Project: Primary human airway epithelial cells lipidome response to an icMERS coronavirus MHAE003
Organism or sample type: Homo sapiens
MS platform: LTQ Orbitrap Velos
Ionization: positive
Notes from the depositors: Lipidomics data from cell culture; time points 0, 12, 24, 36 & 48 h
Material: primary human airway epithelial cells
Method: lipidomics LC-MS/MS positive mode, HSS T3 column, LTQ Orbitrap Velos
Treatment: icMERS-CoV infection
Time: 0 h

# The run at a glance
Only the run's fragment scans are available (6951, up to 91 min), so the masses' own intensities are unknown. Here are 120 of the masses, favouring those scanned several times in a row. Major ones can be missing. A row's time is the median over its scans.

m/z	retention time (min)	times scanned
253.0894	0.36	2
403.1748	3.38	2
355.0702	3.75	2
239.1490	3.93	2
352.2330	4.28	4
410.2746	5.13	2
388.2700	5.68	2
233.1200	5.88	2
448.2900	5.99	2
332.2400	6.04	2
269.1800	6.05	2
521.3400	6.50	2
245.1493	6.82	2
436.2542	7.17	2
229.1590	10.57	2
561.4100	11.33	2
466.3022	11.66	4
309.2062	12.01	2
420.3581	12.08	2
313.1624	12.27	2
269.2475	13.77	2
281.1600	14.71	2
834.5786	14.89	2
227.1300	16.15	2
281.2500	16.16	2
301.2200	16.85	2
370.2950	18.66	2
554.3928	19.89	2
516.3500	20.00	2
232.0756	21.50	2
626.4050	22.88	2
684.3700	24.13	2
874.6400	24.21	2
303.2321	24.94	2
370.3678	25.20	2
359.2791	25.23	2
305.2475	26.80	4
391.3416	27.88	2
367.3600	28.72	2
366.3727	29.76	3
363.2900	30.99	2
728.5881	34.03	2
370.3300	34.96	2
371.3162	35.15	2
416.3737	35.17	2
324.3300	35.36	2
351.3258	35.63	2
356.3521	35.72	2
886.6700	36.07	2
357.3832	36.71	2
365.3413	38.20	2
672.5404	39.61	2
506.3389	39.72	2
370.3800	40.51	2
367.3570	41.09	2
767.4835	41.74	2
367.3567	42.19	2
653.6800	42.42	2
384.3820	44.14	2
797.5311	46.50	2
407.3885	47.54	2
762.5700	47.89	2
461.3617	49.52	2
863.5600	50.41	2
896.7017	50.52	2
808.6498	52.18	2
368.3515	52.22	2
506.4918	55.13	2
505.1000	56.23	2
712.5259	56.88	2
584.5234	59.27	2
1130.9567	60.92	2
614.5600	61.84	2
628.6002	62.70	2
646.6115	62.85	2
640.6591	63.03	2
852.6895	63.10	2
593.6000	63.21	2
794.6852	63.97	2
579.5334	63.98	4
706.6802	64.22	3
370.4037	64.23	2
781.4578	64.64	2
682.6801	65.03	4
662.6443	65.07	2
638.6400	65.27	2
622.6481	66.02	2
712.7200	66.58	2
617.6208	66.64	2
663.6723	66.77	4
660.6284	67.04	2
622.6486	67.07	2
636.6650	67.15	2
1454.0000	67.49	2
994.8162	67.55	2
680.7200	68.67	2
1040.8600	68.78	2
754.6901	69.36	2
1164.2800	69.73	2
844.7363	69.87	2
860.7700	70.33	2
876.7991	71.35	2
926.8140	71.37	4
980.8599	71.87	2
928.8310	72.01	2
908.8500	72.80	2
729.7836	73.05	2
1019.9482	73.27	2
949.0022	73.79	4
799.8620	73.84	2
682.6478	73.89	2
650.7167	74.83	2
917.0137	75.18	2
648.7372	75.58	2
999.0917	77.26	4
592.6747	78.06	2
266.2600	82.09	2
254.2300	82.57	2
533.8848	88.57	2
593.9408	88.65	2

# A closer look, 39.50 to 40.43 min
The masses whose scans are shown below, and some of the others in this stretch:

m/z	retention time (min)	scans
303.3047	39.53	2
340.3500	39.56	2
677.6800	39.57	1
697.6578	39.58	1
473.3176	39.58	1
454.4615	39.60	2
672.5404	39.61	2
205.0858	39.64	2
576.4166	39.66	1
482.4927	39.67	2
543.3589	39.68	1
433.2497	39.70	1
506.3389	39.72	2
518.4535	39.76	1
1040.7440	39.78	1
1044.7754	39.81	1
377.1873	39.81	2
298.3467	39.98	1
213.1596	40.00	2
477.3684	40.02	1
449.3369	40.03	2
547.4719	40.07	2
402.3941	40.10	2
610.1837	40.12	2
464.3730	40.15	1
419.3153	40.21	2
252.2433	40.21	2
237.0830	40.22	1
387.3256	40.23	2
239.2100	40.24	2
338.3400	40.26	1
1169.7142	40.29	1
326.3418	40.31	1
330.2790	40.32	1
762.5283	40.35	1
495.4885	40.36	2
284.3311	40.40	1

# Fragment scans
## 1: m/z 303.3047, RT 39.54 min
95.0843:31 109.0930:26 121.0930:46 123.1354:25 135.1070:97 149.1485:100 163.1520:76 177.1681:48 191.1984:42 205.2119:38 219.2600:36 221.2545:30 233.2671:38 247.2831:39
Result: Composition C22H39+; not identified further. This scan alone may not settle the call. Much of the strong signal is not assigned to this ion.

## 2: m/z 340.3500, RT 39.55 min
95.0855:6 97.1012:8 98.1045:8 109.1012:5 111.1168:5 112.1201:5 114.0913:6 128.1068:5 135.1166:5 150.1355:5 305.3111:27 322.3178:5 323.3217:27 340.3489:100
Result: By mass alone: 135.1166 C10H15+, 111.1168 C8H15+, 109.1012 C8H13+, 97.1012 C7H13+, 95.0855 C7H11+. Formula: undetermined. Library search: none.

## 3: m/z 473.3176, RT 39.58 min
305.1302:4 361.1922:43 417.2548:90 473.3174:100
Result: Likely formula C29H45O3P ([M+H]+, ion C29H46O3P+). Class: Benzene and substituted derivatives.
Fragment ions:
- 473.3174 precursor
- 417.2548 C25H38O3P+ (C4H8 lost)
- 361.1922 C21H30O3P+ (C8H16 lost)

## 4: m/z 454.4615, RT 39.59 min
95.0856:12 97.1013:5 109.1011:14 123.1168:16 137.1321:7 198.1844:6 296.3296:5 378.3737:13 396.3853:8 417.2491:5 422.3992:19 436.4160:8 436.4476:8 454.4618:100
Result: Tentative composition C29H60NO2+.
Fragment ions:
- 454.4618 precursor
- 396.3853 C25H50NO2+ (C4H10 lost)
- 296.3296 C20H42N+ (C9H18O2 lost)
- 198.1844 C12H24NO+
- 137.1321 C10H17+
- 123.1168 C9H15+
- 109.1011 C8H13+
- 97.1013 C7H13+
- 95.0856 C7H11+

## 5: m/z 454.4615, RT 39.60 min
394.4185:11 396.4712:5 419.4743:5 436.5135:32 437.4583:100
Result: Tentative composition C29H60NO2+.
Possible structures for C29H59NO2 [M+H]+ (probability):
- 22-(heptylamino)docosanoic acid, CCCCCCCNCCCCCCCCCCCCCCCCCCCCCC(=O)O 0.08
- 11-(octadecylamino)undecanoic acid, CCCCCCCCCCCCCCCCCCNCCCCCCCCCCC(=O)O 0.03
- none of these 0.89

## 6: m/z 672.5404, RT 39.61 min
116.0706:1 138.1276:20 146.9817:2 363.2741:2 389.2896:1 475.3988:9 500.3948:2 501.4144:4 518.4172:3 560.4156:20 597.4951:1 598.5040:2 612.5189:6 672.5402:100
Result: Likely inorganic or metal-containing ion. This scan alone may not settle the call.

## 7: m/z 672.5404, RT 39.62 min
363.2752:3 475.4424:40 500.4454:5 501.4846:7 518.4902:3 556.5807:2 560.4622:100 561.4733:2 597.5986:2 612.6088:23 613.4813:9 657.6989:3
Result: Likely inorganic or metal-containing ion. This scan alone may not settle the call.

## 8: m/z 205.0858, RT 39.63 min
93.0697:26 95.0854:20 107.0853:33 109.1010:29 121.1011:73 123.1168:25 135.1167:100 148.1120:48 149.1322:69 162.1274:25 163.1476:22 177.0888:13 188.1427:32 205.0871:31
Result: Composition C12H13O3+; not identified further.

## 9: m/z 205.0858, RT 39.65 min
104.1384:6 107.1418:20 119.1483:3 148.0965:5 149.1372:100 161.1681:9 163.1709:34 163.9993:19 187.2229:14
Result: Tentative composition C12H13O3+. Much of the strong signal is not assigned to this ion.

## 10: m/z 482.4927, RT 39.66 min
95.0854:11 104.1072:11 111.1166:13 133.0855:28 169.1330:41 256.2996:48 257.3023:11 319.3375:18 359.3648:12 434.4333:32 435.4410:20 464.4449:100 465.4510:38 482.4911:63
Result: Tentative composition C31H64NO2+.

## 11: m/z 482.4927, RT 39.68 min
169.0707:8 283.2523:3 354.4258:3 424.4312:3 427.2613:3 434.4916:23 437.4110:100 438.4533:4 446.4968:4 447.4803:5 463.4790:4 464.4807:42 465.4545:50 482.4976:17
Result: Losses from the precursor: H2O to 464.4807, CH4S to 434.4916. Formula: undetermined. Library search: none.

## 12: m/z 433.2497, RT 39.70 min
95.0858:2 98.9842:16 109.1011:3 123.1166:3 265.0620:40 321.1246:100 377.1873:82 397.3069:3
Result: Likely formula C25H37O4P ([M+H]+, ion C25H38O4P+).
Fragment ions:
- 377.1873 C21H30O4P+ (C4H8 lost)
- 321.1246 C17H22O4P+ (C8H16 lost)
- 265.0620 C13H14O4P+ (C12H24 lost)
- 98.9842 H4O4P+

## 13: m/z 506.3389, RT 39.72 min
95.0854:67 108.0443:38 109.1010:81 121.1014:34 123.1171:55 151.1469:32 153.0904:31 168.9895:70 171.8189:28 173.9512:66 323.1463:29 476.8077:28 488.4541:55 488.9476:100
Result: Tentative composition C29H49NO4P+. Another ion of the same compound would help confirm this.

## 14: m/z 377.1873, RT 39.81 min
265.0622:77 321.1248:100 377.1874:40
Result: Tentative composition C21H30O4P+. Class: Organic phosphoric acids and derivatives.
Possible structures for C21H29O4P [M+H]+ (probability):
- bis(4-tert-butylphenyl) methyl phosphate, COP(=O)(Oc1ccc(C(C)(C)C)cc1)Oc1ccc(C(C)(C)C)cc1 0.13
- bis(2-tert-butylphenyl) methyl phosphate, COP(=O)(Oc1ccccc1C(C)(C)C)Oc1ccccc1C(C)(C)C 0.04
- none of these 0.83
Fragment ions:
- 377.1874 precursor
- 321.1248 C17H22O4P+ (C4H8 lost)
- 265.0622 C13H14O4P+ (C8H16 lost)

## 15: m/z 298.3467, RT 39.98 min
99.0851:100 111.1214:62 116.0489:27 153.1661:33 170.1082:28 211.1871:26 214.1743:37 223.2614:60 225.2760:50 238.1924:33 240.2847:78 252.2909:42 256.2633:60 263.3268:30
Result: Tentative composition C20H44N+. Much of the strong signal is not assigned to this ion.

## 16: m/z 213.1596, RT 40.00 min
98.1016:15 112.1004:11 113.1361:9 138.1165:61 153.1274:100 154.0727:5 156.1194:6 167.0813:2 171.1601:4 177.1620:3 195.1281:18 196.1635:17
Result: Tentative composition C11H21N2O2+.

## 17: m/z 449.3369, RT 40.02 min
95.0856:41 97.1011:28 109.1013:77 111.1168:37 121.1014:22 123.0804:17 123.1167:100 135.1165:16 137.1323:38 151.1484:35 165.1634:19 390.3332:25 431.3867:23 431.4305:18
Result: By mass alone: 165.1634 C12H21+, 151.1484 C11H19+, 137.1323 C10H17+, 135.1165 C10H15+, 123.1167 C9H15+, 121.1014 C9H13+, 111.1168 C8H15+, 109.1013 C8H13+, 97.1011 C7H13+, 95.0856 C7H11+. Candidate ion formulas, none certain: C26H45N2O4+, score 0.44. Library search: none.

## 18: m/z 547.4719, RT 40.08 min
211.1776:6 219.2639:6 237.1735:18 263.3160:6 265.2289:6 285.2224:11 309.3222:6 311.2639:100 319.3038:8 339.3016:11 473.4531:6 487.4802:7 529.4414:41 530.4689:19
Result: Tentative composition C35H63O4+. Much of the strong signal is not assigned to this ion.

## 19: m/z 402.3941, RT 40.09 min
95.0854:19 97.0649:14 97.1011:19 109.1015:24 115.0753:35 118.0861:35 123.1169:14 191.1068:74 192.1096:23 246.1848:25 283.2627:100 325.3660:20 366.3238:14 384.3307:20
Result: Tentative composition C24H52NO3+. This scan alone may not settle the call.

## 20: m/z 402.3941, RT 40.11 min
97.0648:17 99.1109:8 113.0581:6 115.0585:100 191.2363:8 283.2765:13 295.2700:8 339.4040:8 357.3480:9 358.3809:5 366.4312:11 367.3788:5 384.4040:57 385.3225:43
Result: Tentative composition C24H52NO3+. This scan alone may not settle the call. Much of the strong signal is not assigned to this ion.

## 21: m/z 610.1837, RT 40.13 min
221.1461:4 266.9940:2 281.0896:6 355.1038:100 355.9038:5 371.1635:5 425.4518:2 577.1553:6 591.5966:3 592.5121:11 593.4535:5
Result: Likely siloxane background ion. This scan alone may not settle the call.

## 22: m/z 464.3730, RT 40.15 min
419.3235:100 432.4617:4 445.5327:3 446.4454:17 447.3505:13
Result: Tentative composition C28H50NO4+. This scan alone may not settle the call. Much of the strong signal is not assigned to this ion.

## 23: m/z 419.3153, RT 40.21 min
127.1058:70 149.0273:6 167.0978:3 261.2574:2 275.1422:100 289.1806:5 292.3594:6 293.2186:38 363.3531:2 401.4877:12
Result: Tentative composition C26H43O4+. This scan alone may not settle the call. Much of the strong signal is not assigned to this ion.

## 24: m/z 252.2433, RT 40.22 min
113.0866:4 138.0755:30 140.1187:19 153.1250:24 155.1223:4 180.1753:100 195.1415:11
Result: Likely formula C15H29N3 ([M+H]+, ion C15H30N3+). This scan alone may not settle the call.
Fragment ions:
- 180.1753 C12H22N+ (C3H8N2 lost)
- 140.1187 C7H14N3+ (C8H16 lost)

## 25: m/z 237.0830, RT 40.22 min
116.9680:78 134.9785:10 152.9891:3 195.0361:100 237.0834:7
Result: Likely inorganic or metal-containing ion.

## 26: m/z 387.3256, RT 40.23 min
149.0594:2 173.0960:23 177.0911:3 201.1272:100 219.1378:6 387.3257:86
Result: Tentative composition C26H43O2+.
Fragment ions:
- 387.3257 precursor
- 219.1378 C14H19O2+ (C12H24 lost)
- 201.1272 C14H17O+ (C12H26O lost)
- 173.0960 C12H13O+

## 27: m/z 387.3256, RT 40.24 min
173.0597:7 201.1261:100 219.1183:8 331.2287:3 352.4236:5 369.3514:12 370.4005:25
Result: Candidate ion formulas, none certain: C26H43O2+, score 0.56. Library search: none.

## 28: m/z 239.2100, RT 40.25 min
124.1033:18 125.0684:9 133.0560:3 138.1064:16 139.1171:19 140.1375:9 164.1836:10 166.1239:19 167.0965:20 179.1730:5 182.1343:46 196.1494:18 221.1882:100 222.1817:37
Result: Composition C14H27N2O+; not identified further. This scan alone may not settle the call. Much of the strong signal is not assigned to this ion.

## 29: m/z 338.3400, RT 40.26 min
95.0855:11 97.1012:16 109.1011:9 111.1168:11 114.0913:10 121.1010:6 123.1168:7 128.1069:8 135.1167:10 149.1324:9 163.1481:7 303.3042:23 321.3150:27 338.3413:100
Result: Tentatively the lipid FA 22:1 amide (C22H43NO, [M+H]+).
Fragment ions:
- 338.3413 precursor
- 321.3150 C22H41O+ (NH3 lost)
- 303.3042 C22H39+ (H2O + NH3 lost)
- 163.1481 C12H19+
- 149.1324 C11H17+
- 135.1167 C10H15+
- 128.1069 C7H14NO+
- 123.1168 C9H15+
- 121.1010 C9H13+
- 114.0913 C6H12NO+
- 111.1168 C8H15+
- 109.1011 C8H13+
- 97.1012 C7H13+
- 95.0855 C7H11+

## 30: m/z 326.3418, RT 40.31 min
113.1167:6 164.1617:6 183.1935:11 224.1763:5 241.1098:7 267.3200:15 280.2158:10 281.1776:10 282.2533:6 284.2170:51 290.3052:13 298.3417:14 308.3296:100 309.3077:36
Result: Tentative composition C21H44NO+.

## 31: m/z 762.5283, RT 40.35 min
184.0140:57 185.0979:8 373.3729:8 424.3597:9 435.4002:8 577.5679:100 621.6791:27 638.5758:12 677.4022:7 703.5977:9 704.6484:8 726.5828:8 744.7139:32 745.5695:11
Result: Tentative composition C40H77NO10P+.
Fragment ions:
- 638.5758 C39H76NO5+ (CHO5P lost)

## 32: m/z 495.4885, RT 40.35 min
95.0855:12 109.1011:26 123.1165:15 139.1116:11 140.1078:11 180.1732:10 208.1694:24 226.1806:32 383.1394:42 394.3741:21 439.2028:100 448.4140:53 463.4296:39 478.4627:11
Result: Tentative composition C31H63N2O2+. This scan alone may not settle the call.

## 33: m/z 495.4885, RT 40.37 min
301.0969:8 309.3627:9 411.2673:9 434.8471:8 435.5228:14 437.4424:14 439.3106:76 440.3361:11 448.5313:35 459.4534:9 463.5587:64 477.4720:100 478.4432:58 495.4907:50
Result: Tentative composition C31H63N2O2+. This scan alone may not settle the call. Much of the strong signal is not assigned to this ion.

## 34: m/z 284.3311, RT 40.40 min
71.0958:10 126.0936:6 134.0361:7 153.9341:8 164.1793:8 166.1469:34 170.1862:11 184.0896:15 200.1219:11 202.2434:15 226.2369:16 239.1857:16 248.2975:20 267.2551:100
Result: Tentative composition C19H42N+. This scan alone may not settle the call. Much of the strong signal is not assigned to this ion.

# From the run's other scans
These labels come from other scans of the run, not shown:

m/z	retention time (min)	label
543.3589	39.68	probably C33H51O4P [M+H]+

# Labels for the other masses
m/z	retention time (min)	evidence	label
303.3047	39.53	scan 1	probably C22H39+ (the spectrum may be mixed)
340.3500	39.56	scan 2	unlabelled
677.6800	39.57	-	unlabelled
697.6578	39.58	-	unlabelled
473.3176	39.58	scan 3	probably C29H45O3P [M+H]+
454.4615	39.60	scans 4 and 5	tentatively C29H60NO2+
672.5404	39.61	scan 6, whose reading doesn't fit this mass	unlabelled
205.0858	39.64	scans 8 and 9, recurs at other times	probably C12H13O3+ (perhaps background, or a peak's tail)
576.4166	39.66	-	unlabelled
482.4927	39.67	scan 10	tentatively C31H64NO2+
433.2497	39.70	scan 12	probably C25H37O4P [M+H]+
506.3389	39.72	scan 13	tentatively C29H49NO4P+
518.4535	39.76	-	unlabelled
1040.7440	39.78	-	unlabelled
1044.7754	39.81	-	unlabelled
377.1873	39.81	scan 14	tentatively C21H30O4P+
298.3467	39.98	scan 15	tentatively C20H44N+ (the spectrum may be mixed)
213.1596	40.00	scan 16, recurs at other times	tentatively C11H21N2O2+ (perhaps background, or a peak's tail)
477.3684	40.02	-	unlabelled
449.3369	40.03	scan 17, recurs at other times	unlabelled (perhaps background, or a peak's tail)
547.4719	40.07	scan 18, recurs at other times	tentatively C35H63O4+ (the spectrum may be mixed) (perhaps background, or a peak's tail)
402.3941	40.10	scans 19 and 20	tentatively C24H52NO3+
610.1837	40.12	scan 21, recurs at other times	probably a siloxane background ion (perhaps background, or a peak's tail)
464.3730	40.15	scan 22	tentatively C28H50NO4+ (the spectrum may be mixed)
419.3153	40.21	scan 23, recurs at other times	tentatively C26H43O4+ (the spectrum may be mixed) (perhaps background, or a peak's tail)
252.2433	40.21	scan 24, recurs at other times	probably C15H29N3 [M+H]+ (perhaps background, or a peak's tail)
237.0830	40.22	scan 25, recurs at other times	probably an inorganic or metal-containing ion (perhaps background, or a peak's tail)
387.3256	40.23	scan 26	tentatively C26H43O2+
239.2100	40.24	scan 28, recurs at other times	probably C14H27N2O+ (the spectrum may be mixed) (perhaps background, or a peak's tail)
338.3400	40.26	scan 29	tentatively FA 22:1 amide, C22H43NO [M+H]+, usually a lab contaminant
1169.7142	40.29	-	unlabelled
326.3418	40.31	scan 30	tentatively C21H44NO+
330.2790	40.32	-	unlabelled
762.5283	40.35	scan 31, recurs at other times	tentatively C40H77NO10P+ (perhaps background, or a peak's tail)
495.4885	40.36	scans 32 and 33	tentatively C31H63N2O2+
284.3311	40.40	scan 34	tentatively C19H42N+ (the spectrum may be mixed)